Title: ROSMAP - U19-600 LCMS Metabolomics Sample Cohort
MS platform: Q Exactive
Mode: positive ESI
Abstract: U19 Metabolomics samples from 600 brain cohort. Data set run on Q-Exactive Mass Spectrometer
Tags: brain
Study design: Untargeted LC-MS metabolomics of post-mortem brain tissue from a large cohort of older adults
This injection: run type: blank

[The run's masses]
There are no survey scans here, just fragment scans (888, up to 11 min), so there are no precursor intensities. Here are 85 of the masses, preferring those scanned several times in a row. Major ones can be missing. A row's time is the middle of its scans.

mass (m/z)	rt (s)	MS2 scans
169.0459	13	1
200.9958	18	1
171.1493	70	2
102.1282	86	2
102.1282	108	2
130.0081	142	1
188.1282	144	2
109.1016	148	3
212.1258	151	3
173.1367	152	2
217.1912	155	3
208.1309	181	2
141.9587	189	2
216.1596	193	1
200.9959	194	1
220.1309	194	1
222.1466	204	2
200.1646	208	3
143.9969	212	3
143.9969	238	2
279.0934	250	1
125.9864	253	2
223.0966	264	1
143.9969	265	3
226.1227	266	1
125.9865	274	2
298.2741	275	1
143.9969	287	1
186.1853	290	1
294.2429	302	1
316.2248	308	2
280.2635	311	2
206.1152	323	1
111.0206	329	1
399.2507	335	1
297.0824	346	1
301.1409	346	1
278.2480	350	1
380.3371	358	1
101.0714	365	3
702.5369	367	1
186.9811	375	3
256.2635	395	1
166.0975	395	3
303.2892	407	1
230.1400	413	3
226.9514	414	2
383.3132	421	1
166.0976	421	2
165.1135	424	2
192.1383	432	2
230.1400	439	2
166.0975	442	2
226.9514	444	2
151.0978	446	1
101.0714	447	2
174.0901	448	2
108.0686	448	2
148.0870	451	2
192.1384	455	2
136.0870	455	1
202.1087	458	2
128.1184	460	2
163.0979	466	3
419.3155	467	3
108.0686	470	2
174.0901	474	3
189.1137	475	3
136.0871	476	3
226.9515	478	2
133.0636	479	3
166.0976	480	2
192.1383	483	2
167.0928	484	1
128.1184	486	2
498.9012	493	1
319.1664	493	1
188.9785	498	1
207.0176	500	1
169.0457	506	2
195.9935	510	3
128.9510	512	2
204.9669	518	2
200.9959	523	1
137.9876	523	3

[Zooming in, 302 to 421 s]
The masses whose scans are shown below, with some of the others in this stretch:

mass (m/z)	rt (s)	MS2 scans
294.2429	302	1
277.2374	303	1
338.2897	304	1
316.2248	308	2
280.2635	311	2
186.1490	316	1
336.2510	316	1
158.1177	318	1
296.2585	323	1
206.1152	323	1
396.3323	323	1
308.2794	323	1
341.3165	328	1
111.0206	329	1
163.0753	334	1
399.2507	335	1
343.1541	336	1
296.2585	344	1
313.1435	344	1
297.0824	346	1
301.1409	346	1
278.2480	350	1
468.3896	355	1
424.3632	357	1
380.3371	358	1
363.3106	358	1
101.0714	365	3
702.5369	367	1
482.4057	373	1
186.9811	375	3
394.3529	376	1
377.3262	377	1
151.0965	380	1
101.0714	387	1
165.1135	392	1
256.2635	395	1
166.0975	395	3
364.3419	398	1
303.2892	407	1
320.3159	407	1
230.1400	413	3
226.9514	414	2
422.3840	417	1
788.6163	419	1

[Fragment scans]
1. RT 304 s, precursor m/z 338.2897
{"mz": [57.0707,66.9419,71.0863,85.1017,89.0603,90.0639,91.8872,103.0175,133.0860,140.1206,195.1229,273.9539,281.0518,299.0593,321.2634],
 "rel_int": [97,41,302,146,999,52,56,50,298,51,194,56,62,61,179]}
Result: Likely formula C17H36O5 ([M+NH4]+, ion C17H40NO5+). Class: Organooxygen compounds.
Peak assignments: 321.2634: C17H37O5+ loss of NH3 | 195.1229: C8H19O5+ loss of C9H21N | 85.1017: C6H13+ | 71.0863: C5H11+ | 57.0707: C4H9+
Chance of each structure for C17H36O5 [M+NH4]+: 2-[2-[2-(2-nonoxyethoxy)ethoxy]ethoxy]ethanol, CCCCCCCCCOCCOCCOCCOCCO, p=0.29 | 2-[2-[2-[2-(7-methyloctoxy)ethoxy]ethoxy]ethoxy]ethanol, CC(C)CCCCCCOCCOCCOCCOCCO, p=0.18 | 2-[2-[2-[2-(6-methyloctoxy)ethoxy]ethoxy]ethoxy]ethanol, CCC(C)CCCCCOCCOCCOCCOCCO, p=0.09 | something else, p=0.44

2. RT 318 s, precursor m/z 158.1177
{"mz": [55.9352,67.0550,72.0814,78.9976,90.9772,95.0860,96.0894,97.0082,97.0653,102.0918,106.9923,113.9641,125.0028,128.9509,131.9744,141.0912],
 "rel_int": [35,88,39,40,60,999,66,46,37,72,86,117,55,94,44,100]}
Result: Likely formula C8H12O2 ([M+NH4]+, ion C8H16NO2+).
Peak assignments: 141.0912: C8H13O2+ loss of NH3 | 95.0860: C7H11+ loss of CH5NO2 | 67.0550: C5H7+ loss of C3H9NO2

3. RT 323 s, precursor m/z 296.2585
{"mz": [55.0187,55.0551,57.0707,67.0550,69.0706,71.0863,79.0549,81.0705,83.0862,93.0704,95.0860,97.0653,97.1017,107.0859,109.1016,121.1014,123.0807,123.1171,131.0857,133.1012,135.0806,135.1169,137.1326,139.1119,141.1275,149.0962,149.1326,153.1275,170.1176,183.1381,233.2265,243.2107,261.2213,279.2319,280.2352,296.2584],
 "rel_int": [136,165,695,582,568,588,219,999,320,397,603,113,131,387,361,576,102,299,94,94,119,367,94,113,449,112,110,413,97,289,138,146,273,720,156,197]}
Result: The ion is C18H34NO2+.
Peak assignments: 296.2584: C18H34NO2+ precursor | 279.2319: C18H31O2+ loss of NH3 | 261.2213: C18H29O+ loss of H2O + NH3 | 243.2107: C18H27+ loss of 2 H2O + NH3 | 233.2265: C17H29+ loss of CH5NO2 | 183.1381: C11H19O2+ loss of C7H15N | 170.1176: C9H16NO2+ loss of C9H18 | 153.1275: C10H17O+ loss of C8H17NO | 149.1326: C11H17+ loss of C7H17NO2 | 149.0962: C10H13O+ | 141.1275: C9H17O+ loss of C9H17NO | 139.1119: C9H15O+ loss of C9H19NO | 137.1326: C10H17+ loss of C8H17NO2 | 135.1169: C10H15+ loss of C8H19NO2 | 135.0806: C9H11O+ | 133.1012: C10H13+ | 131.0857: C10H11+ | 123.1171: C9H15+ loss of C9H19NO2 | 123.0807: C8H11O+ loss of C10H23NO | 121.1014: C9H13+ loss of C9H21NO2 | 109.1016: C8H13+ loss of C10H21NO2 | 107.0859: C8H11+ loss of C10H23NO2 | 97.1017: C7H13+ loss of C11H21NO2 | 97.0653: C6H9O+ loss of C12H25NO | 95.0860: C7H11+ | 93.0704: C7H9+ | 83.0862: C6H11+ | 81.0705: C6H9+ | 79.0549: C6H7+ | 71.0863: C5H11+ | 69.0706: C5H9+ | 67.0550: C5H7+ | 57.0707: C4H9+ | 55.0551: C4H7+ | 55.0187: C3H3O+

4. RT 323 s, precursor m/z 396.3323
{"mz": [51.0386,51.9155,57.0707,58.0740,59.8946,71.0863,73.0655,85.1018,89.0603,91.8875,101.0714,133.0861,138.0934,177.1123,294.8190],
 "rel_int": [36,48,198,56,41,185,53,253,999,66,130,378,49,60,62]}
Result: Likely formula C20H42O6 ([M+NH4]+, ion C20H46NO6+). Class: Organooxygen compounds.
Peak assignments: 177.1123: C8H17O4+ | 133.0861: C6H13O3+ | 89.0603: C4H9O2+ | 85.1018: C6H13+ | 73.0655: C4H9O+ | 71.0863: C5H11+ | 57.0707: C4H9+
Chance of each structure for C20H42O6 [M+NH4]+: 2-[2-[2-[2-(2-decoxyethoxy)ethoxy]ethoxy]ethoxy]ethanol, CCCCCCCCCCOCCOCCOCCOCCOCCO, p=0.52 | CCCCC(C)CCCCOCCOCCOCCOCCOCCO, p=0.06 | CCCCCCC(C)CCOCCOCCOCCOCCOCCO, p=0.05 | CC(C)CCCCCCCOCCOCCOCCOCCOCCO, p=0.04 | CCCCCC(C)CCCOCCOCCOCCOCCOCCO, p=0.04 | something else, p=0.29

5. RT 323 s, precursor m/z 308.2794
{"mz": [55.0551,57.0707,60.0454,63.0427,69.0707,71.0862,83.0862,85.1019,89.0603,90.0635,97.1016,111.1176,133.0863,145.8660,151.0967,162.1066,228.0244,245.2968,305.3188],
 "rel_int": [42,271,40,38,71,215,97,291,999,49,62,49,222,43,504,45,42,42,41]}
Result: Likely formula C16H34O4 ([M+NH4]+, ion C16H38NO4+).
Peak assignments: 151.0967: C6H15O4+ loss of C10H23N | 111.1176: C8H15+ | 97.1016: C7H13+ | 85.1019: C6H13+ | 83.0862: C6H11+ | 71.0862: C5H11+ | 69.0707: C5H9+ | 57.0707: C4H9+ | 55.0551: C4H7+
Chance of each structure for C16H34O4 [M+NH4]+: 2-[2-(2-decoxyethoxy)ethoxy]ethanol, CCCCCCCCCCOCCOCCOCCO, p=0.49 | 2-[2-[2-(8-methylnonoxy)ethoxy]ethoxy]ethanol, CC(C)CCCCCCCOCCOCCOCCO, p=0.14 | 2-[2-[2-(3-methylnonoxy)ethoxy]ethoxy]ethanol, CCCCCCC(C)CCOCCOCCOCCO, p=0.06 | 2-[2-[2-(7-methylnonoxy)ethoxy]ethoxy]ethanol, CCC(C)CCCCCCOCCOCCOCCO, p=0.04 | something else, p=0.27

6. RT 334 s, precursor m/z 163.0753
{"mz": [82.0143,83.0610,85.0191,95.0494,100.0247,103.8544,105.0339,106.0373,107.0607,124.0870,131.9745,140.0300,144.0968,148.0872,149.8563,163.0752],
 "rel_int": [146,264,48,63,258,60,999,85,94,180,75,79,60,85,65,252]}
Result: The ion is C10H11O2+.
Peak assignments: 163.0752: C10H11O2+ precursor | 105.0339: C7H5O+ loss of C3H6O | 95.0494: C6H7O+ loss of C4H4O
Chance of each structure: Benzoylacetone, CC(=O)CC(=O)c1ccccc1 as [M+H]+, p=0.41 | Allyl benzoate, C=CCOC(=O)c1ccccc1 as [M+H]+, p=0.06 | 3-hydroxypropyl benzoate, O=C(OCCCO)c1ccccc1 as [M+H-H2O]+, p=0.03 | something else, p=0.50

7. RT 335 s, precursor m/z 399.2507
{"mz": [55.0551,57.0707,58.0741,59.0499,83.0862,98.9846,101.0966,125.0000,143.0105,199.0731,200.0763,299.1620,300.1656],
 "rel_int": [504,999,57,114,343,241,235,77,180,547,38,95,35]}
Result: Neutral formula C18H39O7P ([M+H]+); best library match Tri(butoxyethyl)phosphate, SMILES CCCCOCCOP(=O)(OCCOCCCC)OCCOCCCC.
Peak assignments: 299.1620: C12H28O6P+ loss of C6H12O | 199.0731: C6H16O5P+ | 143.0105: C2H8O5P+ | 125.0000: C2H6O4P+ | 101.0966: C6H13O+ | 98.9846: H4O4P+ | 83.0862: C6H11+ | 59.0499: C3H7O+ | 57.0707: C4H9+ | 55.0551: C4H7+

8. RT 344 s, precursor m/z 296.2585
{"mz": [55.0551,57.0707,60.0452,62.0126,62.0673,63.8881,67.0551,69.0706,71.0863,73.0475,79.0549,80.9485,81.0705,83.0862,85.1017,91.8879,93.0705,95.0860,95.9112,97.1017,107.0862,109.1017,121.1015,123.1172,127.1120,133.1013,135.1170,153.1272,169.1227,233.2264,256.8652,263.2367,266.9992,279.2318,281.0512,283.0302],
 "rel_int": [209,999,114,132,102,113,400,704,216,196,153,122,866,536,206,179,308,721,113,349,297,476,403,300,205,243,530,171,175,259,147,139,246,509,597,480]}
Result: The ion is C18H34NO2+.
Peak assignments: 279.2318: C18H31O2+ loss of NH3 | 233.2264: C17H29+ loss of CH5NO2 | 169.1227: C10H17O2+ loss of C8H17N | 153.1272: C10H17O+ loss of C8H17NO | 135.1170: C10H15+ loss of C8H19NO2 | 133.1013: C10H13+ | 127.1120: C8H15O+ loss of C10H19NO | 123.1172: C9H15+ loss of C9H19NO2 | 121.1015: C9H13+ loss of C9H21NO2 | 109.1017: C8H13+ loss of C10H21NO2 | 107.0862: C8H11+ loss of C10H23NO2 | 97.1017: C7H13+ loss of C11H21NO2 | 95.0860: C7H11+ | 93.0705: C7H9+ | 85.1017: C6H13+ | 83.0862: C6H11+ | 81.0705: C6H9+ | 79.0549: C6H7+ | 71.0863: C5H11+ | 69.0706: C5H9+ | 67.0551: C5H7+ | 57.0707: C4H9+ | 55.0551: C4H7+

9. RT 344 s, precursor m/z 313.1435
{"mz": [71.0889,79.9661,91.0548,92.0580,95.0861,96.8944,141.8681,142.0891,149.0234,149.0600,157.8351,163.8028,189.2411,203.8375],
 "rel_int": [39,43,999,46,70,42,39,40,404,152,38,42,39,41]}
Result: Benzyl butyl phthalate, CCCCOC(=O)c1ccccc1C(=O)OCc1ccccc1 or a close isomer (C19H20O4, [M+H]+). Class: Benzene and substituted derivatives.
Peak assignments: 149.0600: C9H9O2+ loss of C10H12O2 | 149.0234: C8H5O3+ loss of C11H16O | 95.0861: C7H11+ | 91.0548: C7H7+

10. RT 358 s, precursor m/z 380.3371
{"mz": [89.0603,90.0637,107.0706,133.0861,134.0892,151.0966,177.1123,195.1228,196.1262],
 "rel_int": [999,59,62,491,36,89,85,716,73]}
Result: Tentatively 3,6,9,12-Tetraoxatetracosan-1-ol, CCCCCCCCCCCCOCCOCCOCCOCCO or a related isomer (C20H42O5, [M+NH4]+). Class: Organooxygen compounds.
Peak assignments: 195.1228: C8H19O5+ loss of C12H27N | 151.0966: C6H15O4+ | 107.0706: C4H11O3+

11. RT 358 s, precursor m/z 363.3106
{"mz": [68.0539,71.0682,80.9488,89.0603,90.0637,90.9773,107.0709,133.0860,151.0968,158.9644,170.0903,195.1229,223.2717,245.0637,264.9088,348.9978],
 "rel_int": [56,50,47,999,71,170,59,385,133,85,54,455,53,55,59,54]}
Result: Appears at about the same time as scan 10, and the two masses fit one molecule, C20H42O5, as [M+NH4]+ there and [M+H]+ here. So this ion is probably C20H43O5+.
Peak assignments: 195.1229: C8H19O5+ loss of C12H24 | 151.0968: C6H15O4+ | 107.0709: C4H11O3+

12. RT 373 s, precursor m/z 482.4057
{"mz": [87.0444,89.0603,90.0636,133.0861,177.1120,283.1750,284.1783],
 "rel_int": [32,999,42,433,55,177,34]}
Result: Likely formula C25H52O7 ([M+NH4]+, ion C25H56NO7+). Class: Organooxygen compounds.
Peak assignments: 283.1750: C12H27O7+ loss of C13H29N
Chance of each structure for C25H52O7 [M+NH4]+: CCCCCCCCCCCCCOCCOCCOCCOCCOCCOCCO, p=0.28 | CCCCCCCCCCCC(C)OCCOCCOCCOCCOCCOCCO (in silico), p=0.06 | something else, p=0.66

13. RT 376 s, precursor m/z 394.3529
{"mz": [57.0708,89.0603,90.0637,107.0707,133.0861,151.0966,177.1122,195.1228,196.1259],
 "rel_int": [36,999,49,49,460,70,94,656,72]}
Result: Likely formula C21H44O5 ([M+NH4]+, ion C21H48NO5+). Class: Organooxygen compounds.
Peak assignments: 195.1228: C8H19O5+ loss of C13H29N | 151.0966: C6H15O4+ | 107.0707: C4H11O3+
Chance of each structure for C21H44O5 [M+NH4]+: 2-[2-[2-(2-tridecoxyethoxy)ethoxy]ethoxy]ethanol, CCCCCCCCCCCCCOCCOCCOCCOCCO, p=0.13 | 2-[2-[2-(2-tridecan-7-yloxyethoxy)ethoxy]ethoxy]ethanol, CCCCCCC(CCCCCC)OCCOCCOCCOCCO, p=0.06 | CCCCCCCCCCCC(C)OCCOCCOCCOCCO (in silico), p=0.04 | something else, p=0.77

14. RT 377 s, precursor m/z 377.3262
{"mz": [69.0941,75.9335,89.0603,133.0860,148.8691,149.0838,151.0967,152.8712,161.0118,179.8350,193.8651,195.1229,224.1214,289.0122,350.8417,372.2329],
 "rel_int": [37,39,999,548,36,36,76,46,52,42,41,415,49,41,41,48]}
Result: Comes out with scan 13, and the two masses fit one molecule, C21H44O5, as [M+NH4]+ there and [M+H]+ here. So this ion is probably C21H45O5+.
Peak assignments: 195.1229: C8H19O5+ loss of C13H26 | 151.0967: C6H15O4+
Chance of each structure for C21H44O5 [M+H]+: 2-[2-[2-(2-tridecoxyethoxy)ethoxy]ethoxy]ethanol, CCCCCCCCCCCCCOCCOCCOCCOCCO, p=0.46 | 2-[2-[2-[2-(11-methyldodecoxy)ethoxy]ethoxy]ethoxy]ethanol, CC(C)CCCCCCCCCCOCCOCCOCCOCCO, p=0.03 | something else, p=0.51

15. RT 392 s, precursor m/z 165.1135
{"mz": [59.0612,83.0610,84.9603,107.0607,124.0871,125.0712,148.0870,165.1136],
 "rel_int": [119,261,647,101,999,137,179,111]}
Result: The ion is C8H13N4+.
Peak assignments: 165.1136: C8H13N4+ precursor | 148.0870: C8H10N3+ loss of NH3 | 124.0871: C6H10N3+ loss of C2H3N | 107.0607: C6H7N2+ loss of C2H6N2 | 83.0610: C4H7N2+ loss of C4H6N2 | 59.0612: C2H7N2+ loss of C6H6N2

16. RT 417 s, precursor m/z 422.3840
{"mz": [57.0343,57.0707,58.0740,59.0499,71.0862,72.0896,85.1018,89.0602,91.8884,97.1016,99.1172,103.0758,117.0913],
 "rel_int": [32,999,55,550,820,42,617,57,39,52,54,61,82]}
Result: Likely formula C23H48O5 ([M+NH4]+, ion C23H52NO5+). Class: Organooxygen compounds.
Peak assignments: 117.0913: C6H13O2+ | 103.0758: C5H11O2+ | 99.1172: C7H15+ | 97.1016: C7H13+ | 85.1018: C6H13+ | 71.0862: C5H11+ | 59.0499: C3H7O+ | 57.0707: C4H9+
Chance of each structure for C23H48O5 [M+NH4]+: CCCCCCCCCCCCOCC(C)OCC(C)OCC(C)OCCO (in silico), p=0.14 | CCCCCCCCCCCCOCC(C)OCC(C)OCCOCC(C)O (in silico), p=0.03 | something else, p=0.83

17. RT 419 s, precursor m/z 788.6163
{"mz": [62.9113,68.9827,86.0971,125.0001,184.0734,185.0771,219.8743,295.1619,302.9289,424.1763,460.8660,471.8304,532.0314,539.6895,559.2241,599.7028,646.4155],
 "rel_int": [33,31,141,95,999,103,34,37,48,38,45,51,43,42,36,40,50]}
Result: Lipid: PC 36:1 (C44H86NO8P, [M+H]+). Sum composition; the individual chains are not resolved.
Peak assignments: 184.0734: C5H15NO4P+ | 125.0001: C2H6O4P+ | 86.0971: C5H12N+

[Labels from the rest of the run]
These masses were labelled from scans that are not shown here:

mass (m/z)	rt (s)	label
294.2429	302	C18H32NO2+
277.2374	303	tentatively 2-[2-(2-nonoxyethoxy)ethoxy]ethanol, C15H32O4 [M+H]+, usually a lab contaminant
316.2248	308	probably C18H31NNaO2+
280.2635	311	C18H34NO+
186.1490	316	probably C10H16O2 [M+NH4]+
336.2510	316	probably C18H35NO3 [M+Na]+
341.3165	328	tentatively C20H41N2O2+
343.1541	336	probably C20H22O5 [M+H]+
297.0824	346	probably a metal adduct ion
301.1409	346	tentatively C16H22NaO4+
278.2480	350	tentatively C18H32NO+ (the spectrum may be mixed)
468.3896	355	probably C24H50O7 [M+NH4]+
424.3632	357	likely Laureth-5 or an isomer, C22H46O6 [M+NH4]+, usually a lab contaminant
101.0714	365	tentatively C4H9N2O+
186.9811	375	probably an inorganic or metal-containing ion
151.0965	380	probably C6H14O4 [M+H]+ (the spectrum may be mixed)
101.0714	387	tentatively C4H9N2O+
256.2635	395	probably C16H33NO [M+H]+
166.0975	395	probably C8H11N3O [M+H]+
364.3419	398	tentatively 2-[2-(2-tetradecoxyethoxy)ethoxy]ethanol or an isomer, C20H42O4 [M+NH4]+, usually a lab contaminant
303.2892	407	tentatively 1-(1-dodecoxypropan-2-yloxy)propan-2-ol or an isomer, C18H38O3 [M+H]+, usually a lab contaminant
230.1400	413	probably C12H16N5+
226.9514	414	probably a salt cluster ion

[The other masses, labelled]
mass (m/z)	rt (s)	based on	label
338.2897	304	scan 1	probably C17H36O5 [M+NH4]+
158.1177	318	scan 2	probably C8H12O2 [M+NH4]+
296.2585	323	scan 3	C18H34NO2+
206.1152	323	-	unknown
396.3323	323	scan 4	probably C20H42O6 [M+NH4]+
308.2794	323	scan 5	probably C16H34O4 [M+NH4]+
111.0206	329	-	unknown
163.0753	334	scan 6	C10H11O2+
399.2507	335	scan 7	putatively Tri(butoxyethyl)phosphate, C18H39O7P [M+H]+, usually a lab contaminant
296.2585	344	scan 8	C18H34NO2+
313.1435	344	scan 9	Benzyl butyl phthalate or an isomer, C19H20O4 [M+H]+, usually a lab contaminant
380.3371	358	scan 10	tentatively 3,6,9,12-Tetraoxatetracosan-1-ol or an isomer, C20H42O5 [M+NH4]+, usually a lab contaminant
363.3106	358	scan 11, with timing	probably [M+H]+ of the molecule that gives 380.3371 (tentatively 3,6,9,12-Tetraoxatetracosan-1-ol or an isomer), usually a lab contaminant
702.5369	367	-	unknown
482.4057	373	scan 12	probably C25H52O7 [M+NH4]+
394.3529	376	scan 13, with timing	probably [M+NH4]+ of the molecule that gives 377.3262 (C21H44O5)
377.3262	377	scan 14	probably C21H44O5 [M+H]+
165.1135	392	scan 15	C8H13N4+
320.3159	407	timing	probably [M+NH4]+ of the molecule that gives 303.2892 (tentatively 1-(1-dodecoxypropan-2-yloxy)propan-2-ol or an isomer), usually a lab contaminant
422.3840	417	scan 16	probably C23H48O5 [M+NH4]+
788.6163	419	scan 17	PC 36:1, C44H86NO8P [M+H]+

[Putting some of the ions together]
- At 358 s, 2 masses probably come from one molecule, tentatively 3,6,9,12-Tetraoxatetracosan-1-ol or an isomer (C20H42O5), usually a lab contaminant: 380.3371 [M+NH4]+ and 363.3106 [M+H]+.
- At 377 s, 2 masses probably come from one molecule, C21H44O5: 377.3262 [M+H]+ and 394.3529 [M+NH4]+.
- At 407 s, 2 masses probably come from one molecule, tentatively 1-(1-dodecoxypropan-2-yloxy)propan-2-ol or an isomer (C18H38O3), usually a lab contaminant: 303.2892 [M+H]+ and 320.3159 [M+NH4]+.